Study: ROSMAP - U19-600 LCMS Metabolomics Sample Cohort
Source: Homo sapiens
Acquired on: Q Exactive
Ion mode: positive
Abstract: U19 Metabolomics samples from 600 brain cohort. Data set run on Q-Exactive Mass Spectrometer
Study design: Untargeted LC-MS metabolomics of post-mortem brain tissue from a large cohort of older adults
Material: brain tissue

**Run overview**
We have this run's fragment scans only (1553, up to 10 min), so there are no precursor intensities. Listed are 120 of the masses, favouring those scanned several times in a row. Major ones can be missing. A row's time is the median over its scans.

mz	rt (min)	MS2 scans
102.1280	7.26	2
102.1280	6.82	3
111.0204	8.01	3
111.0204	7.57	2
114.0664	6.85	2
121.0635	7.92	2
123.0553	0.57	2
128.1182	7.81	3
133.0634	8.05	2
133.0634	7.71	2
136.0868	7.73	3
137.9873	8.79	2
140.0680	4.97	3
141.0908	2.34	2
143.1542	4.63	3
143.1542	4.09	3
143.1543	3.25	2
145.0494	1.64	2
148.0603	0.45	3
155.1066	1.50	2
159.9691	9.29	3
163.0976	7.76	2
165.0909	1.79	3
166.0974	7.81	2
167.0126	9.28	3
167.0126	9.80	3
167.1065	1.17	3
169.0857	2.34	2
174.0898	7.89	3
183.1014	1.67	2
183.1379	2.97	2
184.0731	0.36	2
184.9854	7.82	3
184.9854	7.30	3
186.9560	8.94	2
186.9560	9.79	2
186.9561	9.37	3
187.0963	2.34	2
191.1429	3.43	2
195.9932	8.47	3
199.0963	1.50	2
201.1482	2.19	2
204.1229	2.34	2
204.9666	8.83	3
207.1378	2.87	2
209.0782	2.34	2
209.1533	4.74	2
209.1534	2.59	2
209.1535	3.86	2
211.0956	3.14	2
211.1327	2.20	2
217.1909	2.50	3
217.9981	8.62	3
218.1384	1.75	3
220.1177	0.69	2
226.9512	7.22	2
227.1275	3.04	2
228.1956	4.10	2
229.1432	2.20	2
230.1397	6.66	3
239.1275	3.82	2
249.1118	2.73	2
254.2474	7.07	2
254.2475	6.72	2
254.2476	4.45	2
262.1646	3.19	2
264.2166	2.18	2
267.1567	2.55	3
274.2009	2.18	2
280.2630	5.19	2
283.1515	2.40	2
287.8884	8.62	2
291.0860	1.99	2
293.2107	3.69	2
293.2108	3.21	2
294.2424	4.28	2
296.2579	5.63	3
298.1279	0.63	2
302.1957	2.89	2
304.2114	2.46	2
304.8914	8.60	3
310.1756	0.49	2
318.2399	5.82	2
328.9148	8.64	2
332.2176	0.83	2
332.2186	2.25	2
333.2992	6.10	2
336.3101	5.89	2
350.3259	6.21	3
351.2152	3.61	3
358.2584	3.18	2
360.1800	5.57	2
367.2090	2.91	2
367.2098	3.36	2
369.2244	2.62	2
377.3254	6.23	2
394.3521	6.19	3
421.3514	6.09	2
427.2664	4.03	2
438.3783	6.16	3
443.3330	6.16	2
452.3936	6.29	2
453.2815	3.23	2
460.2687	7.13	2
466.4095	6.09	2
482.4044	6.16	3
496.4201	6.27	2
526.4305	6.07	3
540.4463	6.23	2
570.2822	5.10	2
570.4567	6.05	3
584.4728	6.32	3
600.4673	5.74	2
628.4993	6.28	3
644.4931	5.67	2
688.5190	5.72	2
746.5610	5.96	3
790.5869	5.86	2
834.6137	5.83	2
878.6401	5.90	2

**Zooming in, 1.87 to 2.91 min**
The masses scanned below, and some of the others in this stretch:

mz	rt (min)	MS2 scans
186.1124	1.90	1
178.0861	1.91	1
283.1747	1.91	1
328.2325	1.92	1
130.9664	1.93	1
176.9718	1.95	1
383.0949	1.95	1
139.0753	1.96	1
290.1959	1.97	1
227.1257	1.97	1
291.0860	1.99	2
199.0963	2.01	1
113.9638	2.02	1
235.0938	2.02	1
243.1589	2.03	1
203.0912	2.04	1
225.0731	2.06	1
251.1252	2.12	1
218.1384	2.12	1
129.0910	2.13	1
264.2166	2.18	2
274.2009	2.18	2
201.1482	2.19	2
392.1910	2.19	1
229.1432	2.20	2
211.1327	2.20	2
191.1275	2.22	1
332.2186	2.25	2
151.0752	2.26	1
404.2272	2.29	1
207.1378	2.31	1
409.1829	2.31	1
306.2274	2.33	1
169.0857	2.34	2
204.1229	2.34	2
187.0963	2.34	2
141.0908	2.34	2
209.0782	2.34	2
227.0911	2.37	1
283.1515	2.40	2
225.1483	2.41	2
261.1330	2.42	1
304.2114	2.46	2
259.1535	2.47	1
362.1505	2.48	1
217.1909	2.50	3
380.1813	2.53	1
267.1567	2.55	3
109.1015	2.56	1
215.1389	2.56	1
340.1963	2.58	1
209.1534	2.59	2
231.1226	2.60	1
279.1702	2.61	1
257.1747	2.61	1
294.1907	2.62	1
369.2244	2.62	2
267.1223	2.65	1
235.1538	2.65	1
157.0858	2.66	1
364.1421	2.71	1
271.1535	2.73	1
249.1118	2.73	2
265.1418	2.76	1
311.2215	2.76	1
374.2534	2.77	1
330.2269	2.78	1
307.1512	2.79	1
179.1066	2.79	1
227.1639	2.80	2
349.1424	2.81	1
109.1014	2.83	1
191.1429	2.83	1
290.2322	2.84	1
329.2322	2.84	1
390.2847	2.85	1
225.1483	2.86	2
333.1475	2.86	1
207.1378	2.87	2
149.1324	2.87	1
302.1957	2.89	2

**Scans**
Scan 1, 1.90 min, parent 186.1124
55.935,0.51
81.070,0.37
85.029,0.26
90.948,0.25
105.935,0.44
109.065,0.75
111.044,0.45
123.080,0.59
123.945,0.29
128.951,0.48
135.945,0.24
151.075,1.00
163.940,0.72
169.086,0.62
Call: Ion C9H16NO3+, likely [M+NH4]+ of C9H12O3; structure open. (p = 0.89).
Fragment ions:
  m/z 81.070 C6H9+
  m/z 85.029 C4H5O2+
  m/z 109.065 C7H9O+
  m/z 111.044 C6H7O2+
  m/z 123.080 C8H11O+
  m/z 151.075 C9H11O2+
  m/z 169.086 C9H13O3+

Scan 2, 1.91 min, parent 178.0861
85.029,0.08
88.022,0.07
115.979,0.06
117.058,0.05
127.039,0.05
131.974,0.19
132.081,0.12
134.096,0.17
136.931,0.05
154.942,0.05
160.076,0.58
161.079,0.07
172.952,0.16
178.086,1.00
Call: Tentative composition C10H12NO2+. (p = 0.81).
Fragment ions:
  m/z 85.029 C4H5O2+
  m/z 132.081 C9H10N+
  m/z 134.096 C9H12N+
  m/z 160.076 C10H10NO+
  m/z 178.086 C10H12NO2+ (precursor)

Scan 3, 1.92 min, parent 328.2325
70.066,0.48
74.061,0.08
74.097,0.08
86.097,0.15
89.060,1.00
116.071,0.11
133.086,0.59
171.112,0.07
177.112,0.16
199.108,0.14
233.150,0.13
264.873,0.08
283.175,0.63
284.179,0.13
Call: Tentative composition C14H34NO7+. (p = 0.66).
Fragment ions:
  m/z 89.060 C4H9O2+
  m/z 133.086 C6H13O3+
  m/z 177.112 C8H17O4+
  m/z 283.175 C12H27O7+

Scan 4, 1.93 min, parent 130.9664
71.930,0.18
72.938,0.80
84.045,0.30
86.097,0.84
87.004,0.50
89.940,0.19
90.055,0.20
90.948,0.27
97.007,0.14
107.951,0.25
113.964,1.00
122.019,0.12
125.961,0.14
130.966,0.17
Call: Probably not a sample metabolite as such: iron adduct ion, FeC2H5NO2+. (p = 0.97)

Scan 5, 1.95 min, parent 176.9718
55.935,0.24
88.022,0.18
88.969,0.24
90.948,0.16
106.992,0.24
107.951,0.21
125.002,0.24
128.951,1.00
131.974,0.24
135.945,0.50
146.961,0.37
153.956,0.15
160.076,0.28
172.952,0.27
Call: Reads as inorganic or metal-containing ion. (p = 0.80)

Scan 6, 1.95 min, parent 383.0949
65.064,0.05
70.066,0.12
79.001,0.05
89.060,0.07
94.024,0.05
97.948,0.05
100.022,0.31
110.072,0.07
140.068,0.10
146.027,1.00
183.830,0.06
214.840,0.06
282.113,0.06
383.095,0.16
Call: Fragments with one fitting formula: 110.072 C5H8N3+, 89.060 C4H9O2+, 70.066 C4H8N+. Formula candidates: C14H19N6O3S2+ 0.18.

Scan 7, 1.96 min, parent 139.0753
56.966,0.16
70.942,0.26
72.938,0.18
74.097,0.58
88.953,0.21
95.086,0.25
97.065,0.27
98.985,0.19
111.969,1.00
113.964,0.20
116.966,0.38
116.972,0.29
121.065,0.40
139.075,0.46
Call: Composition C8H11O2+; not identified further. A better scan would help confirm this. Much of the strong signal is not assigned to this ion.

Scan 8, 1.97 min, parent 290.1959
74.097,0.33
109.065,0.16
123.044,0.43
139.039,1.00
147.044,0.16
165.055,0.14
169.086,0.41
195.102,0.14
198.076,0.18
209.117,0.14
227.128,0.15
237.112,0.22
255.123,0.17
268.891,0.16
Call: Tentative composition C14H28NO5+. (p = 0.57).
Fragment ions:
  m/z 74.097 C4H12N+
  m/z 109.065 C7H9O+
  m/z 123.044 C7H7O2+
  m/z 139.039 C7H7O3+
  m/z 147.044 C9H7O2+
  m/z 195.102 C11H15O3+
  m/z 209.117 C12H17O3+
  m/z 227.128 C12H19O4+

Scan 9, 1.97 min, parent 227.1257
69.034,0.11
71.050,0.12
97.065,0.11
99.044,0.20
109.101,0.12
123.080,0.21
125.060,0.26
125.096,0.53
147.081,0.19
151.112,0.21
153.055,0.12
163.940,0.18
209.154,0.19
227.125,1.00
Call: Tentative composition C10H20NaO4+. The call may need more than this one scan. (p = 0.67).
Fragment ions:
  m/z 69.034 C4H5O+
  m/z 71.050 C4H7O+
  m/z 97.065 C6H9O+
  m/z 99.044 C5H7O2+
  m/z 109.101 C8H13+
  m/z 123.080 C8H11O+
  m/z 125.060 C7H9O2+
  m/z 125.096 C8H13O+
  m/z 151.112 C10H15O+
  m/z 227.125 C10H20NaO4+ (precursor)

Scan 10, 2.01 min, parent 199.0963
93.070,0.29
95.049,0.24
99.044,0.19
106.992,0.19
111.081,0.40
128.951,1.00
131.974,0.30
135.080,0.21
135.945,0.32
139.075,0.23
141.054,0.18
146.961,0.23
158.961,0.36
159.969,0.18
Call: Tentative composition C10H15O4+. Much of the strong signal is not assigned to this ion.

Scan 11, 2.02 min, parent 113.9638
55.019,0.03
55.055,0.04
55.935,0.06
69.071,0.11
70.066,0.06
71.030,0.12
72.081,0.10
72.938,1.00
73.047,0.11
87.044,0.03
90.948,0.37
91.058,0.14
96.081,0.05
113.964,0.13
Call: Probably not a sample metabolite as such: iron adduct ion, FeC2H4NO+. (p = 0.97)

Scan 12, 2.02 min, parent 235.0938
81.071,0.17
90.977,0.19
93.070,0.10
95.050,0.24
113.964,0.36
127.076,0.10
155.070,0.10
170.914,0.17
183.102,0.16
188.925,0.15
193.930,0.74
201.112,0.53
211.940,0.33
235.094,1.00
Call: Fragments with one fitting formula: 155.070 C8H11O3+, 127.076 C7H11O2+, 95.050 C6H7O+, 93.070 C7H9+.

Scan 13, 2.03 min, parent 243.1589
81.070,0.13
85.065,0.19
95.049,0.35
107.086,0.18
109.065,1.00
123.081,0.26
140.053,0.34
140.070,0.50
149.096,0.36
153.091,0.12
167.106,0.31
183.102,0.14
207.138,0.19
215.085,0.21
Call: Ion C13H23O4+, likely [M+H]+ of C13H22O4; structure open. (p = 0.81).
Fragment ions:
  m/z 81.070 C6H9+
  m/z 85.065 C5H9O+
  m/z 95.049 C6H7O+
  m/z 107.086 C8H11+
  m/z 109.065 C7H9O+
  m/z 123.081 C8H11O+
  m/z 149.096 C10H13O+
  m/z 153.091 C9H13O2+
  m/z 167.106 C10H15O2+
  m/z 183.102 C10H15O3+
  m/z 207.138 C13H19O2+

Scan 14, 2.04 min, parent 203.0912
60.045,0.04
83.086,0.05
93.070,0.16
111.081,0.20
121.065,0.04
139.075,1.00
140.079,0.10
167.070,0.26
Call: Level 3: related to the [M+H]+ ion of Azelaic acid, O=C(O)CCCCCCCC(=O)O, with +O -H2 (+13.9793 Da). Formula C9H14O5, [M+H]+. The scaffold is a hypothesis.
Fragment ions:
  m/z 83.086 C6H11+
  m/z 93.070 C7H9+
  m/z 111.081 C7H11O+
  m/z 121.065 C8H9O+
  m/z 139.075 C8H11O2+
  m/z 167.070 C9H11O3+

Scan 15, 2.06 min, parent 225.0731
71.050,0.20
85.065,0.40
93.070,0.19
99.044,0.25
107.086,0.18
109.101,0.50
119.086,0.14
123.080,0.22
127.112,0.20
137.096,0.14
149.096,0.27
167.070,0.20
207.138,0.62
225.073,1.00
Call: Comes out with scan 14, and the two masses fit one molecule, C9H14O5, as [M+H]+ there and [M+Na]+ here. So this ion is probably C9H14NaO5+.
Fragment ions:
  m/z 71.050 C4H7O+
  m/z 85.065 C5H9O+
  m/z 93.070 C7H9+
  m/z 99.044 C5H7O2+
  m/z 107.086 C8H11+
  m/z 123.080 C8H11O+
  m/z 167.070 C9H11O3+
  m/z 225.073 C9H14NaO5+ (precursor)

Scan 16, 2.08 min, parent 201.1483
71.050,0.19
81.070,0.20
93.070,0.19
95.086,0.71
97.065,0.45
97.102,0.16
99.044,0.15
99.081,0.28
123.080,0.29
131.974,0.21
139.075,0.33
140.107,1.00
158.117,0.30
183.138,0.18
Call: Ion C11H21O3+, likely [M+H]+ of C11H20O3; structure open. (p = 0.92).
Fragment ions:
  m/z 71.050 C4H7O+
  m/z 81.070 C6H9+
  m/z 93.070 C7H9+
  m/z 95.086 C7H11+
  m/z 97.065 C6H9O+
  m/z 97.102 C7H13+
  m/z 99.044 C5H7O2+
  m/z 99.081 C6H11O+
  m/z 123.080 C8H11O+
  m/z 139.075 C8H11O2+
  m/z 183.138 C11H19O2+

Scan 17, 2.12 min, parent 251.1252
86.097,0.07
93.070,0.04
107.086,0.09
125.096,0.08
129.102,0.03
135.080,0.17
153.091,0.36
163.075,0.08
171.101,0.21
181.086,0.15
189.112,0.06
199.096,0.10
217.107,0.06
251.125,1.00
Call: Fragments with one fitting formula: 129.102 C6H13N2O+, 125.096 C8H13O+, 107.086 C8H11+, 93.070 C7H9+, 86.097 C5H12N+. Commonly read as 86.097 (leucine or isoleucine immonium), though other structures fit.

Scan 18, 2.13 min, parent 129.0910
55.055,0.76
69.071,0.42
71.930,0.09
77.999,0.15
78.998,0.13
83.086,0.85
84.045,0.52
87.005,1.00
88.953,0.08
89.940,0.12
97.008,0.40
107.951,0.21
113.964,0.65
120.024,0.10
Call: Ion C7H13O2+, likely [M+H]+ of C7H12O2; structure open. Much of the strong signal is not assigned to this ion.

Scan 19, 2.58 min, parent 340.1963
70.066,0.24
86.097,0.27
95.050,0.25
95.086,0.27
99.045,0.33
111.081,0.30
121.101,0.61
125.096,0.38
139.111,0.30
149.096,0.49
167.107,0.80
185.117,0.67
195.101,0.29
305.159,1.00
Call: Composition C14H30NO8+; not identified further. (p = 0.99).
Fragment ions:
  m/z 95.050 C6H7O+
  m/z 95.086 C7H11+
  m/z 99.045 C5H7O2+
  m/z 111.081 C7H11O+
  m/z 121.101 C9H13+
  m/z 125.096 C8H13O+
  m/z 139.111 C9H15O+
  m/z 149.096 C10H13O+
  m/z 167.107 C10H15O2+
  m/z 185.117 C10H17O3+
  m/z 195.101 C11H15O3+
  m/z 305.159 C14H25O7+

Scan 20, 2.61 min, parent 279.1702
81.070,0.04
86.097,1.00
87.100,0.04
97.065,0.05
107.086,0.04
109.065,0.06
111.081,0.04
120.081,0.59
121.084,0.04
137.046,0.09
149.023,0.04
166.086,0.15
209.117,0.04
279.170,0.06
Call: Formula C15H22N2O3, ion [M+H]+. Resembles H-Leu-Phe-OH (c1ccccc1CC(NC(=O)C(N)CC(C)C)C(=O)O) but not peak for peak; possibly an isomer. Class: Organic acids and derivatives > Carboxylic acids and derivatives.
Fragment ions:
  m/z 81.070 C6H9+
  m/z 86.097 C5H12N+
  m/z 97.065 C6H9O+
  m/z 120.081 C8H10N+
  m/z 149.023 C8H5O3+
  m/z 166.086 C9H12NO2+
  m/z 279.170 C15H23N2O3+ (precursor)

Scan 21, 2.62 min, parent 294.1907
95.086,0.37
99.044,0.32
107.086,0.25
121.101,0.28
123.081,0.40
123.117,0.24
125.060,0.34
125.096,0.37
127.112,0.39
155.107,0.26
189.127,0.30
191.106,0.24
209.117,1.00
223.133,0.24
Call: Composition C13H28NO6+; not identified further. (p = 0.93).
Fragment ions:
  m/z 95.086 C7H11+
  m/z 99.044 C5H7O2+
  m/z 107.086 C8H11+
  m/z 121.101 C9H13+
  m/z 123.081 C8H11O+
  m/z 123.117 C9H15+
  m/z 125.060 C7H9O2+
  m/z 125.096 C8H13O+
  m/z 127.112 C8H15O+
  m/z 155.107 C9H15O2+
  m/z 191.106 C12H15O2+
  m/z 209.117 C12H17O3+
  m/z 223.133 C13H19O3+

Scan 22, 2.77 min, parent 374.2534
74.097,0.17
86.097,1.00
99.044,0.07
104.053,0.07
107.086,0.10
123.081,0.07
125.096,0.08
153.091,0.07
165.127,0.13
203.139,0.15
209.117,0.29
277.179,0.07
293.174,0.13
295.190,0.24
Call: Composition C19H36NO6+; not identified further. A better scan would help confirm this. (p = 0.92).
Fragment ions:
  m/z 74.097 C4H12N+
  m/z 86.097 C5H12N+
  m/z 99.044 C5H7O2+
  m/z 107.086 C8H11+
  m/z 123.081 C8H11O+
  m/z 125.096 C8H13O+
  m/z 153.091 C9H13O2+
  m/z 165.127 C11H17O+
  m/z 277.179 C17H25O3+
  m/z 293.174 C17H25O4+
  m/z 295.190 C17H27O4+

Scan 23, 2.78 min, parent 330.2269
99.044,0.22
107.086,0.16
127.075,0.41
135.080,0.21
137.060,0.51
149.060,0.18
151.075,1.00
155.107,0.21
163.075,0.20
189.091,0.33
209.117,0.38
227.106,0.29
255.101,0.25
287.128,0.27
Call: Ion C17H32NO5+, likely [M+NH4]+ of C17H28O5; structure open. A better scan would help confirm this. (p = 0.80).
Fragment ions:
  m/z 99.044 C5H7O2+
  m/z 107.086 C8H11+
  m/z 127.075 C7H11O2+
  m/z 135.080 C9H11O+
  m/z 137.060 C8H9O2+
  m/z 149.060 C9H9O2+
  m/z 151.075 C9H11O2+
  m/z 155.107 C9H15O2+
  m/z 163.075 C10H11O2+

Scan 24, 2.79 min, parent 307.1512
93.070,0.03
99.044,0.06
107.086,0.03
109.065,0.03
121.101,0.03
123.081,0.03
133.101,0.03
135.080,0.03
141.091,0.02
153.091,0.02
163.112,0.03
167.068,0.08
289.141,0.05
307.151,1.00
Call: Ion C15H24NaO5+, likely [M+Na]+ of C15H24O5; structure open. (p = 0.82).
Fragment ions:
  m/z 93.070 C7H9+
  m/z 99.044 C5H7O2+
  m/z 107.086 C8H11+
  m/z 109.065 C7H9O+
  m/z 121.101 C9H13+
  m/z 123.081 C8H11O+
  m/z 133.101 C10H13+
  m/z 135.080 C9H11O+
  m/z 141.091 C8H13O2+
  m/z 153.091 C9H13O2+
  m/z 163.112 C11H15O+
  m/z 167.068 C7H12NaO3+
  m/z 289.141 C15H22NaO4+
  m/z 307.151 C15H24NaO5+ (precursor)

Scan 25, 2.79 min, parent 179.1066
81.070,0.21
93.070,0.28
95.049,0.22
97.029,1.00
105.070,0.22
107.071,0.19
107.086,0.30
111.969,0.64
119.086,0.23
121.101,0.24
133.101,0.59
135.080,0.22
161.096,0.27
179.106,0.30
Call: Composition C11H15O2+; not identified further. (p = 0.99).
Fragment ions:
  m/z 81.070 C6H9+
  m/z 93.070 C7H9+
  m/z 95.049 C6H7O+
  m/z 97.029 C5H5O2+
  m/z 105.070 C8H9+
  m/z 107.086 C8H11+
  m/z 119.086 C9H11+
  m/z 121.101 C9H13+
  m/z 133.101 C10H13+
  m/z 135.080 C9H11O+
  m/z 161.096 C11H13O+
  m/z 179.106 C11H15O2+ (precursor)

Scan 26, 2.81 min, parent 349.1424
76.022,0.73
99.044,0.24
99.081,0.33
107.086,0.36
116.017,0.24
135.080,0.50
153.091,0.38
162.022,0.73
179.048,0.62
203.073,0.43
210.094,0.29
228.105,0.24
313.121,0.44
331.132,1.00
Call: Ion C14H25N2O6S+, likely [M+H]+ of C14H24N2O6S; structure open. (p = 0.90). Likely class: Carboxylic acids and derivatives.
Fragment ions:
  m/z 76.022 C2H6NS+
  m/z 99.044 C5H7O2+
  m/z 99.081 C6H11O+
  m/z 107.086 C8H11+
  m/z 116.017 C4H6NOS+
  m/z 135.080 C9H11O+
  m/z 153.091 C9H13O2+
  m/z 162.022 C5H8NO3S+
  m/z 179.048 C5H11N2O3S+
  m/z 203.073 C9H15O3S+
  m/z 210.094 C11H16NOS+
  m/z 228.105 C11H18NO2S+
  m/z 331.132 C14H23N2O5S+
Candidates for C14H24N2O6S [M+H]+, with the chance of each:
  CCCCCC(=O)C(CC(=O)O)SCC(N)C(=O)NCC(=O)O (in silico): 10%
  not listed: 90%

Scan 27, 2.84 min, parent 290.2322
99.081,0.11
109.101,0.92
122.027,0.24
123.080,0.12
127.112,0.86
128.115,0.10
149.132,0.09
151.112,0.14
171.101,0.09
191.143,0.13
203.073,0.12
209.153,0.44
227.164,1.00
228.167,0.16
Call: Ion C15H32NO4+, likely [M+NH4]+ of C15H28O4; structure open. (p = 0.83).
Fragment ions:
  m/z 99.081 C6H11O+
  m/z 109.101 C8H13+
  m/z 123.080 C8H11O+
  m/z 127.112 C8H15O+
  m/z 149.132 C11H17+
  m/z 151.112 C10H15O+
  m/z 191.143 C13H19O+
  m/z 209.153 C13H21O2+
  m/z 227.164 C13H23O3+

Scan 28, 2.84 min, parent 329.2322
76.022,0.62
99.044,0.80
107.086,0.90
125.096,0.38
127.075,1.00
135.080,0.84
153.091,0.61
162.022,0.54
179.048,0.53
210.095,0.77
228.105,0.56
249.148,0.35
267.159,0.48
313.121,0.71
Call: Tentative composition C18H33O5+. (p = 0.53).
Fragment ions:
  m/z 99.044 C5H7O2+
  m/z 107.086 C8H11+
  m/z 125.096 C8H13O+
  m/z 127.075 C7H11O2+
  m/z 135.080 C9H11O+
  m/z 153.091 C9H13O2+
  m/z 249.148 C15H21O3+
  m/z 267.159 C15H23O4+

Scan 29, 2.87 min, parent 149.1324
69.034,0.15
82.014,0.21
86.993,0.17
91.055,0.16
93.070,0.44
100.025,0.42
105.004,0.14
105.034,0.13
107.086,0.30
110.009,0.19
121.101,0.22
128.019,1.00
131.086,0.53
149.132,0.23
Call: Composition C11H17+; not identified further. Much of the strong signal is not assigned to this ion.

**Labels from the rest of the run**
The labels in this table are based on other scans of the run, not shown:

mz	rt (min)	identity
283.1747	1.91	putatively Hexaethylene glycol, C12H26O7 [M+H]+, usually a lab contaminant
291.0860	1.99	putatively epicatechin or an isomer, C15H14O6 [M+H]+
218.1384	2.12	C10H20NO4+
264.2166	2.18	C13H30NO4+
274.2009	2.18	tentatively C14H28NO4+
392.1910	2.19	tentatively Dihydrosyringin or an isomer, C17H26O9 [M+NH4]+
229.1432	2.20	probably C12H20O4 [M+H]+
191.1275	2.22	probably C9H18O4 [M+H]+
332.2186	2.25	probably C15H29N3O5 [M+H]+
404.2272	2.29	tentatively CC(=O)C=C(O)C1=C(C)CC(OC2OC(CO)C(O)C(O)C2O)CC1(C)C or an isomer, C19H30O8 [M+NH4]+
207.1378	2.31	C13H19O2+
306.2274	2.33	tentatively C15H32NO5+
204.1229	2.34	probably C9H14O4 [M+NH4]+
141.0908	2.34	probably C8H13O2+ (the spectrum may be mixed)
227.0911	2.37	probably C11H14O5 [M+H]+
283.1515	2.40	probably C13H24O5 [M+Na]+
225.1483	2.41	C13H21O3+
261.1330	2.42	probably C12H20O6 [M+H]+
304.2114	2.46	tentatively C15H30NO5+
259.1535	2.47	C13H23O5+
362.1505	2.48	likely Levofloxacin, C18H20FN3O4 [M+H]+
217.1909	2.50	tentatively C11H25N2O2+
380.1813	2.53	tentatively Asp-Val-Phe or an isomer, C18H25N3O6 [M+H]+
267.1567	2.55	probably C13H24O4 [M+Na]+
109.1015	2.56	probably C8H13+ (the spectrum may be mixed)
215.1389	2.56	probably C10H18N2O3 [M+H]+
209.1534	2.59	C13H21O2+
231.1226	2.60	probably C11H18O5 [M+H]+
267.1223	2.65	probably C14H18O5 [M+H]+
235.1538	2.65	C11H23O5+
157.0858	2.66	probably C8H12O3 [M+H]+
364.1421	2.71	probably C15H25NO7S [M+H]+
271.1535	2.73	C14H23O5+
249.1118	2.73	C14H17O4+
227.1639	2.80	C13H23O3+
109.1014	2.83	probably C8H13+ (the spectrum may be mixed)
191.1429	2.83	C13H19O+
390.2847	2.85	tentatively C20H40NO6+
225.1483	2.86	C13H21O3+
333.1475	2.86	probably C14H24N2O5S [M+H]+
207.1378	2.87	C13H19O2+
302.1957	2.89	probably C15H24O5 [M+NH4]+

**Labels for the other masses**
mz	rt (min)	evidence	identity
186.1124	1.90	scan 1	probably C9H12O3 [M+NH4]+
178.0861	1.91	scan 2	tentatively C10H12NO2+
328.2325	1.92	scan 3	tentatively C14H34NO7+
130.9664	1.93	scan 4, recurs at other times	probably an iron adduct ion (perhaps background, or a peak's tail)
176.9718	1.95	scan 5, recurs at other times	probably an inorganic or metal-containing ion (perhaps background, or a peak's tail)
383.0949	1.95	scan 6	unlabelled
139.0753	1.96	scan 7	probably C8H11O2+ (the spectrum may be mixed)
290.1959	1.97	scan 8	tentatively C14H28NO5+
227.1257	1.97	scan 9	tentatively C10H20NaO4+
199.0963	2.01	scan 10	tentatively C10H15O4+ (the spectrum may be mixed)
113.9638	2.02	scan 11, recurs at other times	probably an iron adduct ion (perhaps background, or a peak's tail)
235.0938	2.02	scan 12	unlabelled
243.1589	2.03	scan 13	probably C13H22O4 [M+H]+
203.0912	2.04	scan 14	probably C9H14O5 [M+H]+
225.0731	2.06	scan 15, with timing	probably [M+Na]+ of the molecule that gives 203.0912 (C9H14O5)
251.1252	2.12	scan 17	unlabelled
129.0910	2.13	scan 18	probably C7H12O2 [M+H]+ (the spectrum may be mixed)
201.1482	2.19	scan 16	probably C11H20O3 [M+H]+
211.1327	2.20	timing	probably [M+H-H2O]+ of the molecule that gives 229.1432 (C12H20O4)
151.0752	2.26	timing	probably [M+H-2H2O]+ of the molecule that gives 204.1229 (C9H14O4)
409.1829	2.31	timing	probably [M+Na]+ of the molecule that gives 404.2272 (C19H30O8)
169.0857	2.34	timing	probably [M+H-H2O]+ of the molecule that gives 204.1229 (C9H14O4)
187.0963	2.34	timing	probably [M+H]+ of the molecule that gives 204.1229 (C9H14O4)
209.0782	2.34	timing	probably [M+Na]+ of the molecule that gives 204.1229 (C9H14O4)
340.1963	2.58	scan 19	C14H30NO8+
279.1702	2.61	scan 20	tentatively H-Leu-Phe-OH or an isomer, C15H22N2O3 [M+H]+
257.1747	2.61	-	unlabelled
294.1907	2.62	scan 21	C13H28NO6+
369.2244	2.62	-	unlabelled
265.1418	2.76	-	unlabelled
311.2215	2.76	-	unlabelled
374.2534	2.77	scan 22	probably C19H36NO6+
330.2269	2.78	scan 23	probably C17H28O5 [M+NH4]+
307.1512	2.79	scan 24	probably C15H24O5 [M+Na]+
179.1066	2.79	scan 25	C11H15O2+
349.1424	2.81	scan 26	probably C14H24N2O6S [M+H]+
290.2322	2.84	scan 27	probably C15H28O4 [M+NH4]+
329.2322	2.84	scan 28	tentatively C18H33O5+
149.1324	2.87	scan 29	probably C11H17+ (the spectrum may be mixed)

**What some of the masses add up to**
- At 2.04 min, 2 masses probably come from one molecule, C9H14O5: 203.0912 [M+H]+ and 225.0731 [M+Na]+.
- At 2.20 min, 2 masses probably come from one molecule, C12H20O4: 229.1432 [M+H]+ and 211.1327 [M+H-H2O]+.
- At 2.29 min, 2 masses probably come from one molecule, tentatively CC(=O)C=C(O)C1=C(C)CC(OC2OC(CO)C(O)C(O)C2O)CC1(C)C or an isomer (C19H30O8): 404.2272 [M+NH4]+ and 409.1829 [M+Na]+.
- At 2.34 min, 5 masses probably come from one molecule, C9H14O4: 204.1229 [M+NH4]+, 187.0963 [M+H]+, 209.0782 [M+Na]+, 169.0857 [M+H-H2O]+ and 151.0752 [M+H-2H2O]+.